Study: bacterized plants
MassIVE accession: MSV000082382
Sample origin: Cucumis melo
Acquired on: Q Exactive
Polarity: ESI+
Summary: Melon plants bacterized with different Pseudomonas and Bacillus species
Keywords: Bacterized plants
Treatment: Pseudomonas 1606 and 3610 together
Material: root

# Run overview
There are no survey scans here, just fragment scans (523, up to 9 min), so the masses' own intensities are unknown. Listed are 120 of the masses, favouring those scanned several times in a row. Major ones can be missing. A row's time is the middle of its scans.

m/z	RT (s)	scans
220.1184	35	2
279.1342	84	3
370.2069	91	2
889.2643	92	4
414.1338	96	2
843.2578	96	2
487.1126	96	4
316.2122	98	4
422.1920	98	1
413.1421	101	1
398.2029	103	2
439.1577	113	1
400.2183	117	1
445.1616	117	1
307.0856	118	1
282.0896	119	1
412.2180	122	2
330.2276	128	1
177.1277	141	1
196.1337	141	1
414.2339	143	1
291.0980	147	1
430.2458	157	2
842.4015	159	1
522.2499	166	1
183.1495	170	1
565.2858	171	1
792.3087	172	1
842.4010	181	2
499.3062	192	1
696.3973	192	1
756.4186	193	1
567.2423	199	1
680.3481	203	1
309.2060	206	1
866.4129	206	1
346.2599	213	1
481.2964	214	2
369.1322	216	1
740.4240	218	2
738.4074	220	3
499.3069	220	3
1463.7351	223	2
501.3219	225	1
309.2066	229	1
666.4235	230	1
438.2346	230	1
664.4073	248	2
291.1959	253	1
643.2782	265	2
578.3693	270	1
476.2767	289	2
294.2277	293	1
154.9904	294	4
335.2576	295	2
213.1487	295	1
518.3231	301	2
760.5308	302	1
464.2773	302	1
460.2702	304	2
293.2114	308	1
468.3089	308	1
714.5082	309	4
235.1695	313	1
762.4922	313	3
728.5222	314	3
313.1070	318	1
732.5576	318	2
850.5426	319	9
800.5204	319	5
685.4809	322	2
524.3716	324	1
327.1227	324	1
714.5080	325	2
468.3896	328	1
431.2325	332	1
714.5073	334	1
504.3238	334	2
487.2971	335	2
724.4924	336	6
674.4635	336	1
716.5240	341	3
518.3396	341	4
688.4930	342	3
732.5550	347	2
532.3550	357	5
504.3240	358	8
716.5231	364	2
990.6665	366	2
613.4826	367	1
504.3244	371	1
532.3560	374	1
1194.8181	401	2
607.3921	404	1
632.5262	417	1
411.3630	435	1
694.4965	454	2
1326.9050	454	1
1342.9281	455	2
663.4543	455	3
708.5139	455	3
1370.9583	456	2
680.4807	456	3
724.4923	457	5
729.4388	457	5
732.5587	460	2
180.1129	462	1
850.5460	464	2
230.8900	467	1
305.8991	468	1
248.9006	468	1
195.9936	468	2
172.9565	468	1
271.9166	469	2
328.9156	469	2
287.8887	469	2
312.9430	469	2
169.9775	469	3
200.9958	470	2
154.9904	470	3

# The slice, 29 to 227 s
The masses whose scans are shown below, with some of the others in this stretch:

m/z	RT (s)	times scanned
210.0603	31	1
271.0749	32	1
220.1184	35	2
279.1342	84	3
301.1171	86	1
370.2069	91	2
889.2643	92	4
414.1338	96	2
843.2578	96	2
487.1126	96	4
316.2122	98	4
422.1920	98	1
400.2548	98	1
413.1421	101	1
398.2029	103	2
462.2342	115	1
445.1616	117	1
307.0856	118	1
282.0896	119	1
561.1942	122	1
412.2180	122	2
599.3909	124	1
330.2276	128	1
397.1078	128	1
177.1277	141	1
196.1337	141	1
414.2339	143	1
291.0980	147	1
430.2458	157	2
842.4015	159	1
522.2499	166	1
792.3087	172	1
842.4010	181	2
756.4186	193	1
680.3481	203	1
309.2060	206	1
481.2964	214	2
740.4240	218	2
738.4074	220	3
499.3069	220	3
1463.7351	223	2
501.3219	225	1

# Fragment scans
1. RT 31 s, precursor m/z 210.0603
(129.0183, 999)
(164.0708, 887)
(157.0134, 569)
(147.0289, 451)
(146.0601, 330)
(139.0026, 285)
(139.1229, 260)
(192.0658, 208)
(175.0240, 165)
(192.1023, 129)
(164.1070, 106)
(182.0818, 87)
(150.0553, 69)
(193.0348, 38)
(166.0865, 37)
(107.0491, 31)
Tentatively Citric acid, O=C(O)CC(O)(CC(=O)O)C(=O)O (C6H8O7, [M+NH4]+).
Assigned peaks: 129.0183: C5H5O4+; 147.0289: C5H7O5+; 157.0134: C6H5O5+; 175.0240: C6H7O6+
Possible structures for C6H8O7 [M+NH4]+ (probability): Citric acid, O=C(O)CC(O)(CC(=O)O)C(=O)O (0.65); 2-(dioxiran-3-ylmethyl)-2-hydroxybutanedioic acid, O=C(O)CC(O)(CC1OO1)C(=O)O (0.11); 2-[(3R)-3,5,5-trihydroxy-2-oxooxolan-3-yl]acetic acid, O=C(O)CC1(O)CC(O)(O)OC1=O (0.06); 1-hydroxypropane-1,1,3-tricarboxylic acid, O=C(O)CCC(O)(C(=O)O)C(=O)O (0.05); something else (0.13)

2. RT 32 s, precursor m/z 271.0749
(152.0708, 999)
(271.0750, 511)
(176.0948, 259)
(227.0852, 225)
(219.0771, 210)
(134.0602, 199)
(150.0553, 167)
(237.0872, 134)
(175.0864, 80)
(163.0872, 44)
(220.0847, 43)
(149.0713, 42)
Tentatively Cc1ncc(CO)c(C2NC(C(=O)O)CS2)c1O (C11H14N2O4S, [M+H]+). Class: Carboxylic acids and derivatives.
Assigned peaks: 134.0602: C8H8NO+; 149.0713: C8H9N2O+; 150.0553: C8H8NO2+; 152.0708: C8H10NO2+; 163.0872: C9H11N2O+; 175.0864: C10H11N2O+; 176.0948: C10H12N2O+•; 219.0771: C11H11N2O3+; 227.0852: C10H15N2O2S+; 237.0872: C11H13N2O4+; 271.0750: C11H15N2O4S+ (precursor)
Possible structures for C11H14N2O4S [M+H]+ (probability): Cc1ncc(CO)c(C2NC(C(=O)O)CS2)c1O (0.56); Cc1ncc(CO)c(C=NC(CS)C(=O)O)c1O (in silico) (0.07); something else (0.37)

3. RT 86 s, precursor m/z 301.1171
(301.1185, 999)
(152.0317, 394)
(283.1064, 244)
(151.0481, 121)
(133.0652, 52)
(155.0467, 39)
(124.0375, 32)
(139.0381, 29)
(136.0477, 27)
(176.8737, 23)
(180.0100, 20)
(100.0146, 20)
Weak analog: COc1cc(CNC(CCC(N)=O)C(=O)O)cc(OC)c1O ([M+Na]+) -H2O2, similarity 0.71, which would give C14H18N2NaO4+. Losses from the precursor: H2O to 283.1064.

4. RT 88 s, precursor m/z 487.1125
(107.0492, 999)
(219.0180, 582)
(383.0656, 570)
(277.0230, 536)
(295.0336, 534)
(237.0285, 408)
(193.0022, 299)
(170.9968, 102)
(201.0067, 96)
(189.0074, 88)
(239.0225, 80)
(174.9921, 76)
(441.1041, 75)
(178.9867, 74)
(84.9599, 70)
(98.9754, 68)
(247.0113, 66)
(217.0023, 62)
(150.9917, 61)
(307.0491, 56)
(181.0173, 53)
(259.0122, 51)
Tentative formulas, best first: C18H23N4O10S+, score 0.13. Low-mass fragments fit 107.0492 C7H7O+.

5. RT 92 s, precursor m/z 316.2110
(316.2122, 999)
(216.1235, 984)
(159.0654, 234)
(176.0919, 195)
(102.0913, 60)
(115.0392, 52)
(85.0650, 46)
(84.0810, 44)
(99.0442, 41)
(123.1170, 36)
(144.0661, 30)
Tentatively COC(=O)CCC(=O)OCCN1C(C)(C)CC(O)CC1(C)C (C16H29NO5, [M+H]+).
Assigned peaks: 84.0810: C5H10N+; 85.0650: C5H9O+; 99.0442: C5H7O2+; 102.0913: C5H12NO+; 115.0392: C5H7O3+; 159.0654: C7H11O4+; 176.0919: C7H14NO4+; 216.1235: C10H18NO4+; 316.2122: C16H30NO5+ (precursor)
Possible structures for C16H29NO5 [M+H]+ (probability): COC(=O)CCC(=O)OCCN1C(C)(C)CC(O)CC1(C)C (0.66); C=C(CC(=O)OC)OOCCN1C(C)(C)CC(O)CC1(C)C (0.06); COC(=O)CCC(=O)OCCN1C(C)(C)CCC(O)C1(C)C (0.03); something else (0.25)

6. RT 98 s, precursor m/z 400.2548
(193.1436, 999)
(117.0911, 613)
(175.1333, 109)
Tentative formulas, best first: C17H38NO9+, score 0.51. The first would be C17H34O9 as [M+NH4]+. If C17H38NO9+: assigned product ions: 193.1436 C9H21O4+, 175.1333 C9H19O3+, 117.0911 C6H13O2+.

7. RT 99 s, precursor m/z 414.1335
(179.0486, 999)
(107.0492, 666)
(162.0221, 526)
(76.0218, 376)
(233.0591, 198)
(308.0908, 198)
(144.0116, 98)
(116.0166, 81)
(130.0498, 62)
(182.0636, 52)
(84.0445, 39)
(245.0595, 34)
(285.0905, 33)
[M+H]+ of C17H23N3O7S; a weak lead is S-(4-Hydroxybenzyl)glutathione, NC(CCC(=O)NC(CSCc1ccc(O)cc1)C(=O)NCC(=O)O)C(=O)O or something close to it.
Assigned peaks: 76.0218: C2H6NS+; 107.0492: C7H7O+; 116.0166: C4H6NOS+; 130.0498: C5H8NO3+; 144.0116: C5H6NO2S+; 162.0221: C5H8NO3S+; 182.0636: C9H12NOS+; 308.0908: C10H18N3O6S+
Possible structures for C17H23N3O7S [M+H]+ (probability): S-(4-Hydroxybenzyl)glutathione, NC(CCC(=O)NC(CSCc1ccc(O)cc1)C(=O)NCC(=O)O)C(=O)O (0.17); NC(CCC(=O)NC(CSCc1ccccc1O)C(=O)NCC(=O)O)C(=O)O (0.03); something else (0.80)

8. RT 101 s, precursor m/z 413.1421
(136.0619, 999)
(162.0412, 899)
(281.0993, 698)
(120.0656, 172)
[M+H]+ of C15H20N6O8, probably N6-Threonylcarbamoyladenosine, CC(O)C(NC(=O)Nc1ncnc2c1ncn2C1OC(CO)C(O)C1O)C(=O)O.
Assigned peaks: 120.0656: C4H10NO3+ (*NC(C(=O)O)C(C)O); 136.0619: C5H6N5+ protonated adenine; 162.0412: C6H4N5O+; 281.0993: C10H13N6O4+ (*n1cnc2c(NC(=O)NC(C(=O)O)C(C)O)ncnc21)
Possible structures for C15H20N6O8 [M+H]+ (probability): N6-Threonylcarbamoyladenosine, CC(O)C(NC(=O)Nc1ncnc2c1ncn2C1OC(CO)C(O)C1O)C(=O)O (0.76); something else (0.24)

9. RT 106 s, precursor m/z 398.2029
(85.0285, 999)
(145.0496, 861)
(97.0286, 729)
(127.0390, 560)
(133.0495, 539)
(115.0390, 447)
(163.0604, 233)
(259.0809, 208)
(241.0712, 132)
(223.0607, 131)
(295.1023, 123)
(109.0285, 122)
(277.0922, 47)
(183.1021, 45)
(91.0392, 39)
[M+NH4]+ of C16H28O10; a weak lead is C=C(C)CCOC1OC(COC2OCC(O)C(O)C2O)C(O)C(O)C1O or something close to it.
Assigned peaks: 85.0285: C4H5O2+; 97.0286: C5H5O2+; 109.0285: C6H5O2+; 115.0390: C5H7O3+; 127.0390: C6H7O3+; 133.0495: C5H9O4+; 145.0496: C6H9O4+; 163.0604: C6H11O5+; 183.1021: C10H15O3+; 295.1023: C11H19O9+
Possible structures for C16H28O10 [M+NH4]+ (probability): C=C(C)CCOC1OC(COC2OCC(O)C(O)C2O)C(O)C(O)C1O (0.08); C=C(C)CCOC1OC(COC2OC(CO)C(O)C2O)C(O)C(O)C1O (0.05); CCC=CCOC1OC(COC2OCC(O)C(O)C2O)C(O)C(O)C1O (0.05); something else (0.82)

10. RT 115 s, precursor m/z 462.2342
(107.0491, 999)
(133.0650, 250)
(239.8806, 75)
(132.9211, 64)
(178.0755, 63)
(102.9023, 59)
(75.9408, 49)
Tentative composition C21H36NO10+.
Assigned peaks: 107.0491: C7H7O+; 133.0650: C9H9O+

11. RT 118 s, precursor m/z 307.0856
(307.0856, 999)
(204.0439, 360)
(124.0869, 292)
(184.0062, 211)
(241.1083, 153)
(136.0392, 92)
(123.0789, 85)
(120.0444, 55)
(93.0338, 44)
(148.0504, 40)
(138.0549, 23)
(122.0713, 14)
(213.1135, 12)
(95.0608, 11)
[M+H]+ of C13H14N4O3S, probably Cc1cc(C)nc(NS(=O)(=O)c2ccc(NC=O)cc2)n1.
Assigned peaks: 93.0338: C6H5O+; 120.0444: C7H6NO+ (*c1ccc(NC=O)cc1); 123.0789: C6H9N3+•; 124.0869: C6H10N3+ (*Nc1nc(C)cc(C)n1); 136.0392: C7H6NO2+; 138.0549: C7H8NO2+; 148.0504: C7H6N3O+; 184.0062: C7H6NO3S+ (*S(=O)(=O)c1ccc(NC=O)cc1); 204.0439: C6H10N3O3S+; 241.1083: C13H13N4O+; 307.0856: C13H15N4O3S+ (precursor)
Possible structures for C13H14N4O3S [M+H]+ (probability): Cc1cc(C)nc(NS(=O)(=O)c2ccc(NC=O)cc2)n1 (0.73); something else (0.27)

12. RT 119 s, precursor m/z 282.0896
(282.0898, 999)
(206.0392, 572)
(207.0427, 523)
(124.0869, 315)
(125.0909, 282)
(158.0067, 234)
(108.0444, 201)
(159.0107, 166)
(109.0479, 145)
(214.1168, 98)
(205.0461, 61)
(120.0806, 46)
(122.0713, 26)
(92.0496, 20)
Low-mass fragments fit 124.0869 C6H10N3+, 120.0806 C8H10N+, 108.0444 C6H6NO+.

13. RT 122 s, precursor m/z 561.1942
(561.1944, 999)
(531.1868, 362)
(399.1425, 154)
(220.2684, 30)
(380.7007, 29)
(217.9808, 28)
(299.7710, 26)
The ion is C26H34NaO12+.

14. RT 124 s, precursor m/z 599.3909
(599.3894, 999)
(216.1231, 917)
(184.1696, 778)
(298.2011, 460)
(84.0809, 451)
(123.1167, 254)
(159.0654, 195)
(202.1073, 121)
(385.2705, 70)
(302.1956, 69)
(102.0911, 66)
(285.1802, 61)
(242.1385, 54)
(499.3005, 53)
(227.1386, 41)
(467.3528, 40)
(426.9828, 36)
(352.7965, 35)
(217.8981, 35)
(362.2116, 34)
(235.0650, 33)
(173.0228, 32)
Tentative composition C31H55N2O9+.
Assigned peaks: 84.0809: C5H10N+; 102.0911: C5H12NO+; 123.1167: C9H15+; 159.0654: C7H11O4+; 184.1696: C11H22NO+; 202.1073: C9H16NO4+; 216.1231: C10H18NO4+; 227.1386: C11H19N2O3+; 242.1385: C12H20NO4+; 285.1802: C14H25N2O4+; 298.2011: C16H28NO4+; 302.1956: C15H28NO5+; 385.2705: C20H37N2O5+; 499.3005: C25H43N2O8+; 599.3894: C31H55N2O9+ (precursor)

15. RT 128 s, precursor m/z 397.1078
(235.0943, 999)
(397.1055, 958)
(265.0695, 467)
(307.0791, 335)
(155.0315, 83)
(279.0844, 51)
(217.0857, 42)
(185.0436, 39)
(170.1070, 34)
Tentative formulas, best first: C20H22NaO5S+, score 0.09.

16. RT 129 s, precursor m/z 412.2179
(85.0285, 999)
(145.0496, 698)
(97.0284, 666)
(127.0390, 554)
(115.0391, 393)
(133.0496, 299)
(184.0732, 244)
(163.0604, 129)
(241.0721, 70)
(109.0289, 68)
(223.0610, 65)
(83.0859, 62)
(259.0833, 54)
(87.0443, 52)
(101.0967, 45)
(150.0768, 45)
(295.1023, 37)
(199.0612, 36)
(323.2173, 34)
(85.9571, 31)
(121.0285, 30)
[M+NH4]+ of C17H30O10; probably 3-Hexenylvicianoside, CCC=CCCOC1OC(COC2OCC(O)C(O)C2O)C(O)C(O)C1O or a near isomer.
Assigned peaks: 83.0859: C6H11+; 85.0285: C4H5O2+; 87.0443: C4H7O2+; 97.0284: C5H5O2+; 101.0967: C6H13O+; 109.0289: C6H5O2+; 115.0391: C5H7O3+; 127.0390: C6H7O3+; 133.0496: C5H9O4+; 145.0496: C6H9O4+; 150.0768: C5H12NO4+; 163.0604: C6H11O5+; 223.0610: C11H11O5+
Possible structures for C17H30O10 [M+NH4]+ (probability): 3-Hexenylvicianoside, CCC=CCCOC1OC(COC2OCC(O)C(O)C2O)C(O)C(O)C1O (0.40); CCC=CCCOC1OC(COC2OC(CO)C(O)C2O)C(O)C(O)C1O (0.09); CCC=CCCOC1OC(COC2OCC(O)(CO)C2O)C(O)C(O)C1O (0.04); something else (0.47)

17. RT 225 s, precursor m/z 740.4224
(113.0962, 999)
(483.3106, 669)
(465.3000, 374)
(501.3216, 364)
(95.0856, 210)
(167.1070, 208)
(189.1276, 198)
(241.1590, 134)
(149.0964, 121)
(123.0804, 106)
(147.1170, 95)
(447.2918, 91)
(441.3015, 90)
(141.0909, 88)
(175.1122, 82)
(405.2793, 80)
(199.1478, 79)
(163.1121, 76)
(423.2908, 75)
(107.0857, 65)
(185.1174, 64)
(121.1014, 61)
Ion C38H62NO13+, likely [M+NH4]+ of C38H58O13; structure open.
Assigned peaks: 95.0856: C7H11+; 107.0857: C8H11+; 113.0962: C7H13O+; 121.1014: C9H13+; 123.0804: C8H11O+; 141.0909: C8H13O2+; 147.1170: C11H15+; 149.0964: C10H13O+; 163.1121: C11H15O+; 167.1070: C10H15O2+; 175.1122: C12H15O+; 185.1174: C10H17O3+; 189.1276: C13H17O+; 199.1478: C15H19+; 241.1590: C17H21O+; 405.2793: C28H37O2+; 423.2908: C28H39O3+; 441.3015: C28H41O4+; 483.3106: C30H43O5+; 501.3216: C30H45O6+
Possible structures for C38H58O13 [M+NH4]+ (probability): Arvenin II, CC(=O)OC(C)(C)CCC(=O)C(C)(O)C1C(O)CC2(C)C3CC=C4C(CC(OC5OC(CO)C(O)C(O)C5O)C(=O)C4(C)C)C3(C)C(=O)CC12C (0.26); something else (0.74)

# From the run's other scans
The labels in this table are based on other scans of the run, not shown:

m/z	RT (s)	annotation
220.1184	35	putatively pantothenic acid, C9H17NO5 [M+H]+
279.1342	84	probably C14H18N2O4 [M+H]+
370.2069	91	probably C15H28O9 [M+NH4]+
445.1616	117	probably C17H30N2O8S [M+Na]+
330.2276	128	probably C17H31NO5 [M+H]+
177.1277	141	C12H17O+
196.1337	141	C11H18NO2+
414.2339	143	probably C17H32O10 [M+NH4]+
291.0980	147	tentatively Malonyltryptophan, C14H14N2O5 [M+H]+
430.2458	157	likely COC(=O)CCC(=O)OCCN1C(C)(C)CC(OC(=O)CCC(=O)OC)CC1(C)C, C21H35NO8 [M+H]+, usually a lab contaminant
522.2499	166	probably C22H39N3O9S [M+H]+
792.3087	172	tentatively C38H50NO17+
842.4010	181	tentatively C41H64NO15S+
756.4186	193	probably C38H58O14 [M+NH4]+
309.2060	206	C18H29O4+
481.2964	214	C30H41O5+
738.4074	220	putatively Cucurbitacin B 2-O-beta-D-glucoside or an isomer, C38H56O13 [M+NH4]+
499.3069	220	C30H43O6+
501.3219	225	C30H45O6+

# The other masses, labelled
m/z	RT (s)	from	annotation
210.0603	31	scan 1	tentatively Citric acid, C6H8O7 [M+NH4]+
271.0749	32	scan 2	tentatively Cc1ncc(CO)c(C2NC(C(=O)O)CS2)c1O, C11H14N2O4S [M+H]+
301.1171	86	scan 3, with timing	probably [M+Na]+ of the molecule that gives 279.1342 (C14H18N2O4)
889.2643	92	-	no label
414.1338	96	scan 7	tentatively S-(4-Hydroxybenzyl)glutathione or an isomer, C17H23N3O7S [M+H]+
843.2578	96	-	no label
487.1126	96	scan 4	no label
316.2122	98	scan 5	tentatively COC(=O)CCC(=O)OCCN1C(C)(C)CC(O)CC1(C)C, C16H29NO5 [M+H]+, usually a lab contaminant
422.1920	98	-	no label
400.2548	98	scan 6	no label
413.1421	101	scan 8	likely N6-Threonylcarbamoyladenosine, C15H20N6O8 [M+H]+
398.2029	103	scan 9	tentatively C=C(C)CCOC1OC(COC2OCC(O)C(O)C2O)C(O)C(O)C1O or an isomer, C16H28O10 [M+NH4]+
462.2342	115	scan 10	tentatively C21H36NO10+
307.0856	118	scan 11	likely Cc1cc(C)nc(NS(=O)(=O)c2ccc(NC=O)cc2)n1, C13H14N4O3S [M+H]+
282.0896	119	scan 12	no label
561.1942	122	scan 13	probably C26H34NaO12+
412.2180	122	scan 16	likely 3-Hexenylvicianoside or an isomer, C17H30O10 [M+NH4]+
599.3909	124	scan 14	tentatively C31H55N2O9+
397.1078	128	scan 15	no label
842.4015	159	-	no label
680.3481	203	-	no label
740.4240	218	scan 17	probably C38H58O13 [M+NH4]+
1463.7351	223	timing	probably [2M+Na]+ of the molecule that gives 738.4074 (putatively Cucurbitacin B 2-O-beta-D-glucoside or an isomer)

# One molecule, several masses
- At 84 s, 2 masses probably come from one molecule, C14H18N2O4: 279.1342 [M+H]+ and 301.1171 [M+Na]+.
- At 220 s, 2 masses probably come from one molecule, putatively Cucurbitacin B 2-O-beta-D-glucoside or an isomer (C38H56O13): 738.4074 [M+NH4]+ and 1463.7351 [2M+Na]+.